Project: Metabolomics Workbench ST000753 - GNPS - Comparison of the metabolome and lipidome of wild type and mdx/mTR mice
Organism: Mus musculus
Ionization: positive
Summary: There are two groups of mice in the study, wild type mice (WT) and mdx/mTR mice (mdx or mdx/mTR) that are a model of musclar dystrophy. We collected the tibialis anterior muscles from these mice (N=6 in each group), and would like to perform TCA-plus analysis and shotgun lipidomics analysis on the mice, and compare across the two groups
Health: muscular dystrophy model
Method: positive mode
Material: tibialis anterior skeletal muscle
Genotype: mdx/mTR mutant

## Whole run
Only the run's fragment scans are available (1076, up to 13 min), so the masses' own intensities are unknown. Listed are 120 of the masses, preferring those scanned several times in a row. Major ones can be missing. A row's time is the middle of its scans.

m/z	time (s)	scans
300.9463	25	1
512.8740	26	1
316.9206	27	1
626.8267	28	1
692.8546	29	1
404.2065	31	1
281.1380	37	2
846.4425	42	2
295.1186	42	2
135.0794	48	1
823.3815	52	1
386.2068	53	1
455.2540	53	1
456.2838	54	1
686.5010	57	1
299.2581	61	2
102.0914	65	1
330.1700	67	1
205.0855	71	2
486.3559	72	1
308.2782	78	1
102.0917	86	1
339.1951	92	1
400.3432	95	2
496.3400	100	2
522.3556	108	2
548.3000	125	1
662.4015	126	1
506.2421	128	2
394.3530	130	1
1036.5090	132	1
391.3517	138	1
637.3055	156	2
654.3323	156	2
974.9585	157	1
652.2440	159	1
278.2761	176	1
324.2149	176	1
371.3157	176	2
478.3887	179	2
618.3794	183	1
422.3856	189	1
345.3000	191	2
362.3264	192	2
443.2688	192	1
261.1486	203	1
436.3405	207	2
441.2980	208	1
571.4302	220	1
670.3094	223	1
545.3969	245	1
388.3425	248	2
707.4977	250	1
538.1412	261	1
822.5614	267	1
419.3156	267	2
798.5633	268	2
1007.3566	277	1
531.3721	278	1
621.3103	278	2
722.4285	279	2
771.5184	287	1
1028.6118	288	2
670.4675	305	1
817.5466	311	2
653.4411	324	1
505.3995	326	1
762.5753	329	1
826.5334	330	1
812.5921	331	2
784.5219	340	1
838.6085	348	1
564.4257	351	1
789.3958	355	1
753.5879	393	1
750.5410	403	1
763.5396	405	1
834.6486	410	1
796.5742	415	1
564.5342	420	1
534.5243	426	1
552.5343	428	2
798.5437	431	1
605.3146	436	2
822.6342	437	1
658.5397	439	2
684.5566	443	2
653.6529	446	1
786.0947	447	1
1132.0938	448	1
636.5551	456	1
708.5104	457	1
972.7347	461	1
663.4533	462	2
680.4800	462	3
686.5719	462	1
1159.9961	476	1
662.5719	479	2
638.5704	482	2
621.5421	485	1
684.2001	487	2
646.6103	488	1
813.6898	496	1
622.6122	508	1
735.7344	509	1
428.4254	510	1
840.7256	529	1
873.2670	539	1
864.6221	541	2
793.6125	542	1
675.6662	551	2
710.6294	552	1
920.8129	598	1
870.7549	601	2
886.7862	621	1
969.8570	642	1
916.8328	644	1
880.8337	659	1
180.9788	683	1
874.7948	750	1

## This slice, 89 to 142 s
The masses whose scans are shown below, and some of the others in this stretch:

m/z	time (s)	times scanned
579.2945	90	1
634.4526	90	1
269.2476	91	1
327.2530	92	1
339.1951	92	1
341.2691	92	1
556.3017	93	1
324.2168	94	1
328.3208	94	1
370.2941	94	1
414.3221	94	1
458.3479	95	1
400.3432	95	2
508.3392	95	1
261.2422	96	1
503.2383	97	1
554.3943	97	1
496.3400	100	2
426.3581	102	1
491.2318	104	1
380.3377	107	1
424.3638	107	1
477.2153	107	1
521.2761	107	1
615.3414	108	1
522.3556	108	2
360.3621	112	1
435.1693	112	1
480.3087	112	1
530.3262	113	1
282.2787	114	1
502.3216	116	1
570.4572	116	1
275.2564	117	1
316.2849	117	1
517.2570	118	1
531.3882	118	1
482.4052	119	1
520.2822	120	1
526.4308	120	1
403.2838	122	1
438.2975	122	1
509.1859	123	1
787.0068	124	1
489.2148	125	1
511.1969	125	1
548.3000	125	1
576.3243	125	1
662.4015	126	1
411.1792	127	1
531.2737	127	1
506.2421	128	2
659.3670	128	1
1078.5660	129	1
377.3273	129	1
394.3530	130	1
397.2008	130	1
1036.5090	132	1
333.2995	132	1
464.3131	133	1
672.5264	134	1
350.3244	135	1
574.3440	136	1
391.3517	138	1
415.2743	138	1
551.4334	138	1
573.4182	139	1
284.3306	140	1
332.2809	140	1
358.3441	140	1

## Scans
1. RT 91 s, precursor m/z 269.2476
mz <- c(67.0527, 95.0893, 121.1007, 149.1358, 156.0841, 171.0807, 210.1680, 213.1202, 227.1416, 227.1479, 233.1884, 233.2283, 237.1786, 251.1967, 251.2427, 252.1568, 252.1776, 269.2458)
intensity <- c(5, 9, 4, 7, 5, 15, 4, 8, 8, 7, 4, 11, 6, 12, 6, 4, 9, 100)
Ion formula probably C17H33O2+. This spectrum alone may not be enough to confirm it.

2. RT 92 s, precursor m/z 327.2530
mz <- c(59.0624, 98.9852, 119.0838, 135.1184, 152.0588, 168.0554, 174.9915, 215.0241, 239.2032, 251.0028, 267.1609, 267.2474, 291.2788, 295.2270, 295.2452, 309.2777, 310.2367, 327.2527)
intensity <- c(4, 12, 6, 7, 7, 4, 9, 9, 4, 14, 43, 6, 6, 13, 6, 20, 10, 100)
Ion formula probably C19H35O4+. This spectrum alone may not be enough to confirm it.

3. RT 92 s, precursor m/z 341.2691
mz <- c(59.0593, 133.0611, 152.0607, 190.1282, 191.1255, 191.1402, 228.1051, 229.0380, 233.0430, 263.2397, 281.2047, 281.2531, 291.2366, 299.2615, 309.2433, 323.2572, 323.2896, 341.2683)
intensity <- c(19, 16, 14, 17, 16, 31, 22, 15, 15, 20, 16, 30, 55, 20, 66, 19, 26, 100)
Ion formula probably C20H37O4+.

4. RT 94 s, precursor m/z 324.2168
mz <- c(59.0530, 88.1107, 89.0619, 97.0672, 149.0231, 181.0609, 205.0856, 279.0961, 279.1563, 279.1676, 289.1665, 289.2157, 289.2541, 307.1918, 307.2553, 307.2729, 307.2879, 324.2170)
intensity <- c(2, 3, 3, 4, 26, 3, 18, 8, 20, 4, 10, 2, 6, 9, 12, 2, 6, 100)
Ion formula probably C18H30NO4+. A better scan would help confirm this.

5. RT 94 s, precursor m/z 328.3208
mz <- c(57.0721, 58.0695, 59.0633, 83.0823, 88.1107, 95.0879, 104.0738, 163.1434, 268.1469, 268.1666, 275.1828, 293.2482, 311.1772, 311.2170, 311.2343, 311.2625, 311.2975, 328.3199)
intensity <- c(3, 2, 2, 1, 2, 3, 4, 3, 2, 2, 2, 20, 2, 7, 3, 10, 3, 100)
Ion formula probably C20H42NO2+.

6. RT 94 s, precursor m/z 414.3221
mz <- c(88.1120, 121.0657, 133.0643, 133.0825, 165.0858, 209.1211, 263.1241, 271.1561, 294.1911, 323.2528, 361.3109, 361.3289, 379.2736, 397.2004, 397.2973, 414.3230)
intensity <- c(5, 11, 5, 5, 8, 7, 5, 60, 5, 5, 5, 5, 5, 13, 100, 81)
Ion formula C23H44NO5+; adduct and structure open. A better scan would help confirm this.

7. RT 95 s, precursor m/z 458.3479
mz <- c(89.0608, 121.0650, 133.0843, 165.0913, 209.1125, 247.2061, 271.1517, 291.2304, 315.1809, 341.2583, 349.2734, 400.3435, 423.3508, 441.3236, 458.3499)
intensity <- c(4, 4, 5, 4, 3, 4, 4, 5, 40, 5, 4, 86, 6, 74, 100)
Low-mass fragments fit 121.0650 C8H9O+.

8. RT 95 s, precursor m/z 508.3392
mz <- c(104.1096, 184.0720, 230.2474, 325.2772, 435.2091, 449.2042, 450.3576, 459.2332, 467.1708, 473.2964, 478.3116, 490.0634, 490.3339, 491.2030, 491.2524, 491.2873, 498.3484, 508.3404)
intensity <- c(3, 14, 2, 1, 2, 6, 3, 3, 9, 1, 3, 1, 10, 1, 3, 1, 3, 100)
Likely the lipid LPC 17:1 (C25H50NO7P, [M+H]+).

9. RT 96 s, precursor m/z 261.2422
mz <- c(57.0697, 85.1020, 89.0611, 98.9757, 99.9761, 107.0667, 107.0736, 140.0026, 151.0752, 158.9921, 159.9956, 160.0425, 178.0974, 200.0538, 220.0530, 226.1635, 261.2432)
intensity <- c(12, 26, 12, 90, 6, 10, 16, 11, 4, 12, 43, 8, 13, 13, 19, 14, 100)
Ion formula probably C15H33O3+. This spectrum alone may not be enough to confirm it.

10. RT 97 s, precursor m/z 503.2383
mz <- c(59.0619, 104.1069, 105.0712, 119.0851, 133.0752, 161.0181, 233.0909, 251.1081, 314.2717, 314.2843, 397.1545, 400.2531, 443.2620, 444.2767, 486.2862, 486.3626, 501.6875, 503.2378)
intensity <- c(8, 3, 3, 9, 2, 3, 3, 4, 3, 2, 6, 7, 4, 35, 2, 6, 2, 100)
Low-mass fragments fit 133.0752 C8H9N2+, 119.0851 C9H11+, 104.1069 C5H14NO+.

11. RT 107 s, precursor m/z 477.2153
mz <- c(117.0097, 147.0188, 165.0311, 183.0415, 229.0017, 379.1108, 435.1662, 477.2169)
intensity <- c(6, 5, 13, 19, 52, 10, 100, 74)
Ion formula probably C22H39O7P2+.

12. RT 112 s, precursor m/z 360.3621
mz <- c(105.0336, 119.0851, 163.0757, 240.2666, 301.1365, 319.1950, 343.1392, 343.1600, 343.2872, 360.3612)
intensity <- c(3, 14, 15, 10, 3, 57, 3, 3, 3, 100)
Ion formula probably C25H46N+.

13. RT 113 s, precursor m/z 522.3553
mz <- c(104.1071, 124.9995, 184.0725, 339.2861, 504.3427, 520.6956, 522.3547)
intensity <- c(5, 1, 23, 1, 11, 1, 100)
lysophosphatidylcholine; LPC 18:1; C26H52NO7P; [M+H]+.
Peak assignments: 522.3547 C26H53NO7P+ (precursor) | 504.3427 C26H51NO6P+ (loss of H2O) | 184.0725 C5H15NO4P+ | 124.9995 C2H6O4P+ | 104.1071 C5H14NO+

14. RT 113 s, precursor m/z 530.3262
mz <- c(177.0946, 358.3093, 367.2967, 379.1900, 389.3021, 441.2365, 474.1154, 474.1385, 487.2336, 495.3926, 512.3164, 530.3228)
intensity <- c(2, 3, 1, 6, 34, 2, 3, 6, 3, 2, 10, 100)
Fragments are those of a lysophosphatidylethanolamine. Mass fits LPE 22:4, C27H48NO7P, as [M+H]+.
Peak assignments: 530.3228 C27H49NO7P+ (precursor) | 367.2967 C19H44O4P+ | 358.3093 C24H40NO+

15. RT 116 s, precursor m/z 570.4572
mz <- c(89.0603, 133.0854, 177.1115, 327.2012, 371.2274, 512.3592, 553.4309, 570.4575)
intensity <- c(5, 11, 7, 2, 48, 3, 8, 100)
Ion C29H64NO9+, likely [M+NH4]+ of C29H60O9; structure open. Estimated probability 0.96. Class: Organooxygen compounds.
Peak assignments: 570.4575 C29H64NO9+ (precursor) | 553.4309 C29H61O9+ (loss of NH3) | 371.2274 C16H35O9+ | 327.2012 C14H31O8+ | 177.1115 C8H17O4+ | 133.0854 C6H13O3+ | 89.0603 C4H9O2+
Candidates for C29H60O9 [M+NH4]+, with the chance of each: 0.23 CCCCCCCCCCCC(C)OCCOCCOCCOCCOCCOCCOCCOCCO | 0.06 CCCCCCCCCCCCCOCCOCCOCCOCCOCCOCCOCCOCCO | 0.03 CCCCCCC(CCCCCC)OCCOCCOCCOCCOCCOCCOCCOCCO (in silico) | 0.68 other

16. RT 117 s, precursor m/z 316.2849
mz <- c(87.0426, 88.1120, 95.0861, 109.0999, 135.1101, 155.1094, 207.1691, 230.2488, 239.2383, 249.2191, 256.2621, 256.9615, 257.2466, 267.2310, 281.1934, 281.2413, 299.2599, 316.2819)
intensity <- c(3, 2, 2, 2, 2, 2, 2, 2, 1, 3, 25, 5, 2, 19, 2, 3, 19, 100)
Losses from the precursor: C2H4O2 to 256.2621. Low-mass fragments fit 95.0861 C7H11+, 88.1120 C5H14N+.

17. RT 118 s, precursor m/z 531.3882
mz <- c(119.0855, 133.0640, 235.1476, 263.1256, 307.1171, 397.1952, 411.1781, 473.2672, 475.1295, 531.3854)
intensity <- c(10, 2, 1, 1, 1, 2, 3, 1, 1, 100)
Ion C27H56NaO8+, likely [M+Na]+ of C27H56O8; structure open. This ion alone may not settle the call. Estimated probability 0.84.
Peak assignments: 531.3854 C27H56NaO8+ (precursor) | 133.0640 C9H9O+ | 119.0855 C9H11+

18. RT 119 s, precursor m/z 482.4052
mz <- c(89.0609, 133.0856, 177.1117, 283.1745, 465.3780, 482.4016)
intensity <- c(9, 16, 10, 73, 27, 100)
Ion C25H56NO7+, likely [M+NH4]+ of C25H52O7; structure open. Estimated probability 0.94.
Peak assignments: 482.4016 C25H56NO7+ (precursor) | 465.3780 C25H53O7+ (loss of NH3) | 283.1745 C12H27O7+
Candidates for C25H52O7 [M+NH4]+, with the chance of each: 0.22 CCCCCCCCCCCCCOCCOCCOCCOCCOCCOCCO | 0.10 CCCCCCCCCCCC(C)OCCOCCOCCOCCOCCOCCO (in silico) | 0.68 other

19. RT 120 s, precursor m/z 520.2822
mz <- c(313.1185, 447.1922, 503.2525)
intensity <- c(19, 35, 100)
Ranked ion formulas (unconfirmed): C28H43NO6P+, score 0.32; C30H38N3O5+, score 0.28.

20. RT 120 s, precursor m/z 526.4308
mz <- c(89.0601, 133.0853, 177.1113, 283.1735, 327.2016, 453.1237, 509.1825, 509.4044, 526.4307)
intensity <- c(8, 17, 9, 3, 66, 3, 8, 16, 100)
Elutes with scan 17, and together they fit one molecule, C27H56O8, as [M+Na]+ there and [M+NH4]+ here. So this ion is probably C27H60NO8+.
Peak assignments: 526.4307 C27H60NO8+ (precursor) | 509.4044 C27H57O8+ (loss of NH3) | 327.2016 C14H31O8+ | 283.1735 C12H27O7+

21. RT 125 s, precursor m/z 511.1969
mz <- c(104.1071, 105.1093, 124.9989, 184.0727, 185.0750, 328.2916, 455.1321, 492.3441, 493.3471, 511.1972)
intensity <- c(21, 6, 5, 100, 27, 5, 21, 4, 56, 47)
Losses from the precursor: C4H8 to 455.1321. Low-mass fragments fit 104.1071 C5H14NO+. Commonly read as 104.1071 (choline), though other structures fit.

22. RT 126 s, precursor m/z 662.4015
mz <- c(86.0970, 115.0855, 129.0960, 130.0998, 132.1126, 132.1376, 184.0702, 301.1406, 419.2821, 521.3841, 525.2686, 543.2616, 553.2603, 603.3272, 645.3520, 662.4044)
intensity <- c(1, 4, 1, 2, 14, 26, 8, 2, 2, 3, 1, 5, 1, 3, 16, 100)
Losses from the precursor: C3H9N to 603.3272, C2H8NO4P to 521.3841. Low-mass fragments fit 132.1376 C7H18NO+, 132.1126 C5H14N3O+, 115.0855 C5H11N2O+, 86.0970 C5H12N+.

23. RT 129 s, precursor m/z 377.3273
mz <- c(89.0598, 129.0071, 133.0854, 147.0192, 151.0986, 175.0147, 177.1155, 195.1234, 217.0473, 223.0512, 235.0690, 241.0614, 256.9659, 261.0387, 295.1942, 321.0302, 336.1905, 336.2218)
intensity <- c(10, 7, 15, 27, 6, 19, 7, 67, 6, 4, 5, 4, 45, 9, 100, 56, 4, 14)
Ion formula probably C21H45O5+.

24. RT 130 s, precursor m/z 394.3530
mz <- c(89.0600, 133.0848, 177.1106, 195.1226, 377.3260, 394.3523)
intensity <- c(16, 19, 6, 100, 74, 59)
Ion C21H48NO5+, likely [M+NH4]+ of C21H44O5; structure open. Estimated probability 0.95.
Peak assignments: 394.3523 C21H48NO5+ (precursor) | 377.3260 C21H45O5+ (loss of NH3) | 195.1226 C8H19O5+
Candidates for C21H44O5 [M+NH4]+, with the chance of each: 0.26 2-[2-[2-(2-tridecoxyethoxy)ethoxy]ethoxy]ethanol, CCCCCCCCCCCCCOCCOCCOCCOCCO | 0.03 2-[2-[2-[2-(11-methyldodecoxy)ethoxy]ethoxy]ethoxy]ethanol, CC(C)CCCCCCCCCCOCCOCCOCCOCCO | 0.71 other

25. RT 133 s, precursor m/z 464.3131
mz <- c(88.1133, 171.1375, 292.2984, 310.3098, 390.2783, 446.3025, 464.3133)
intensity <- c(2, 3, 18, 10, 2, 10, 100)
Lipid LPE O-18:2 (C23H46NO6P, [M+H]+); chains and positions are not fixed. Estimated probability 0.95.
Peak assignments: 464.3133 C23H47NO6P+ (precursor) | 446.3025 C23H45NO5P+ (loss of H2O) | 390.2783 C20H41NO4P+ (loss of C3H6O2) | 310.3098 C20H40NO+ | 292.2984 C20H38N+ | 171.1375 C10H19O2+

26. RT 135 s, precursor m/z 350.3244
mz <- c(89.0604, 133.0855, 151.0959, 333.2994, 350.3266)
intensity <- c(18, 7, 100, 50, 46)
Tentatively 2-[2-(2-tridecoxyethoxy)ethoxy]ethanol, CCCCCCCCCCCCCOCCOCCOCCO or a related isomer (C19H40O4, [M+NH4]+). Estimated probability 0.51. Class: Organooxygen compounds.
Peak assignments: 350.3266 C19H44NO4+ (precursor) | 333.2994 C19H41O4+ (loss of NH3) | 151.0959 C6H15O4+

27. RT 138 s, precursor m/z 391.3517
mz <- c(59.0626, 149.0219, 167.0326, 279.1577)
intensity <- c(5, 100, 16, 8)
Ion formula probably C21H47N2O4+. This ion alone may not settle the call.

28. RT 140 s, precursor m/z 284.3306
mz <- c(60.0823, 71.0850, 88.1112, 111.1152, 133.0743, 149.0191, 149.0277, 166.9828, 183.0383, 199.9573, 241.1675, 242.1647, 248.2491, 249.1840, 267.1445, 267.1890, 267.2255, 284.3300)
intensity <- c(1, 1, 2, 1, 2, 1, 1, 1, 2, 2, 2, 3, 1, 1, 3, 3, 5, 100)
Low-mass fragments fit 88.1112 C5H14N+, 71.0850 C5H11+.

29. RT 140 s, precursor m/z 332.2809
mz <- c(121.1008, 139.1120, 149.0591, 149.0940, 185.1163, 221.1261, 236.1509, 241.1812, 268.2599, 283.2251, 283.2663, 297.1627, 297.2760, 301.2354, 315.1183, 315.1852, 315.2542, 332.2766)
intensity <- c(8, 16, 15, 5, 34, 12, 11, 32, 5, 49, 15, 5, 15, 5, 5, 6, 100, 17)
Ranked ion formulas (unconfirmed): C18H38NO4+, score 0.63. Under C18H38NO4+: fragment formulas: 315.2542 C18H35O4+, 301.2354 C17H33O4+, 283.2251 C17H31O3+, 139.1120 C9H15O+, 121.1008 C9H13+. Losses from the precursor: NH3 to 315.2542.

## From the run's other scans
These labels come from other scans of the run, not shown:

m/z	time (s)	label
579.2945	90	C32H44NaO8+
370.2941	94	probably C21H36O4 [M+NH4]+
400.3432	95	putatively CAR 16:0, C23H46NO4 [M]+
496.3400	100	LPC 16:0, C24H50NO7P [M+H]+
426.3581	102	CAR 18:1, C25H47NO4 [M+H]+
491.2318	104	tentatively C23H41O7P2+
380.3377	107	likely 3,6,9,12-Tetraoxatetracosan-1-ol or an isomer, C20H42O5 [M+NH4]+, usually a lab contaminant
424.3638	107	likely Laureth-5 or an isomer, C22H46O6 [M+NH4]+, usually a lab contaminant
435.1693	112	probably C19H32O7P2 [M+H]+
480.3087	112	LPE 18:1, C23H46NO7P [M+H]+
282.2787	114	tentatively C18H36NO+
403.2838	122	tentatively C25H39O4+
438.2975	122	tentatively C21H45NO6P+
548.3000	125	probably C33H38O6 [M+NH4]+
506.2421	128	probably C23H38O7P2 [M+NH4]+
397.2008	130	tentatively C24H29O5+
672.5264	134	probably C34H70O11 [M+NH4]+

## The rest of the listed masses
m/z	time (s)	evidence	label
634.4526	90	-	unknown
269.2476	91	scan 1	tentatively C17H33O2+
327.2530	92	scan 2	tentatively C19H35O4+
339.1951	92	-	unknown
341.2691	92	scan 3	tentatively C20H37O4+
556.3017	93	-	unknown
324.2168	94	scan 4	tentatively C18H30NO4+
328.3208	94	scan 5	tentatively C20H42NO2+
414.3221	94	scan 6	probably C23H44NO5+
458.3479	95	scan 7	unknown
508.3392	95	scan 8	likely LPC 17:1, C25H50NO7P [M+H]+
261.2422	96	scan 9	tentatively C15H33O3+
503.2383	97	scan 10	unknown
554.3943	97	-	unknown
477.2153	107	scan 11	tentatively C22H39O7P2+
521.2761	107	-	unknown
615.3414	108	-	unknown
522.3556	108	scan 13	LPC 18:1, C26H52NO7P [M+H]+
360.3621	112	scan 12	tentatively C25H46N+
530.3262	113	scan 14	LPE 22:4, C27H48NO7P [M+H]+
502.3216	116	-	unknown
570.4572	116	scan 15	probably C29H60O9 [M+NH4]+
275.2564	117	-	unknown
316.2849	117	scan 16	unknown
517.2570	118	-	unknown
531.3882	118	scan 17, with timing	probably [M+Na]+ of the molecule that gives 526.4308 (C27H56O8)
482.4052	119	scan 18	probably C25H52O7 [M+NH4]+
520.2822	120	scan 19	unknown
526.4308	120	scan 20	probably C27H56O8 [M+NH4]+
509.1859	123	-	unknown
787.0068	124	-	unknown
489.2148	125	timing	probably [M+H]+ of the molecule that gives 506.2421 (C23H38O7P2)
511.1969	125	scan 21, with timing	probably [M+Na]+ of the molecule that gives 506.2421 (C23H38O7P2)
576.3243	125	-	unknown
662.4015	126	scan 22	unknown
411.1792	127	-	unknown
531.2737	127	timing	probably [M+H]+ of the molecule that gives 548.3000 (C33H38O6)
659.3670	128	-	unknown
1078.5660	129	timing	probably [2M+NH4]+ of the molecule that gives 548.3000 (C33H38O6)
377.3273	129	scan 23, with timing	probably [M+H]+ of the molecule that gives 394.3530 (C21H44O5)
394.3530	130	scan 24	probably C21H44O5 [M+NH4]+
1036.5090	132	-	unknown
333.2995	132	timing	probably [M+H]+ of the molecule that gives 350.3244 (tentatively 2-[2-(2-tridecoxyethoxy)ethoxy]ethanol or an isomer), usually a lab contaminant
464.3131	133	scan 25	LPE O-18:2, C23H46NO6P [M+H]+
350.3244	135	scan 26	tentatively 2-[2-(2-tridecoxyethoxy)ethoxy]ethanol or an isomer, C19H40O4 [M+NH4]+, usually a lab contaminant
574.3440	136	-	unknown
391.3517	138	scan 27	tentatively C21H47N2O4+
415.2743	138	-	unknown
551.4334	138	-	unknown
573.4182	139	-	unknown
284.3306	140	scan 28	unknown
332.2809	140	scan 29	unknown
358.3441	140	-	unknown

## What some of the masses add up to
- At 120 s, 2 masses probably come from one molecule, C27H56O8: 526.4308 [M+NH4]+ and 531.3882 [M+Na]+.
- At 125 s, 3 masses probably come from one molecule, C33H38O6: 548.3000 [M+NH4]+, 531.2737 [M+H]+ and 1078.5660 [2M+NH4]+.
- At 128 s, 3 masses probably come from one molecule, C23H38O7P2: 506.2421 [M+NH4]+, 489.2148 [M+H]+ and 511.1969 [M+Na]+.
- At 130 s, 2 masses probably come from one molecule, C21H44O5: 394.3530 [M+NH4]+ and 377.3273 [M+H]+.
- At 135 s, 2 masses probably come from one molecule, tentatively 2-[2-(2-tridecoxyethoxy)ethoxy]ethanol or an isomer (C19H40O4), usually a lab contaminant: 350.3244 [M+NH4]+ and 333.2995 [M+H]+.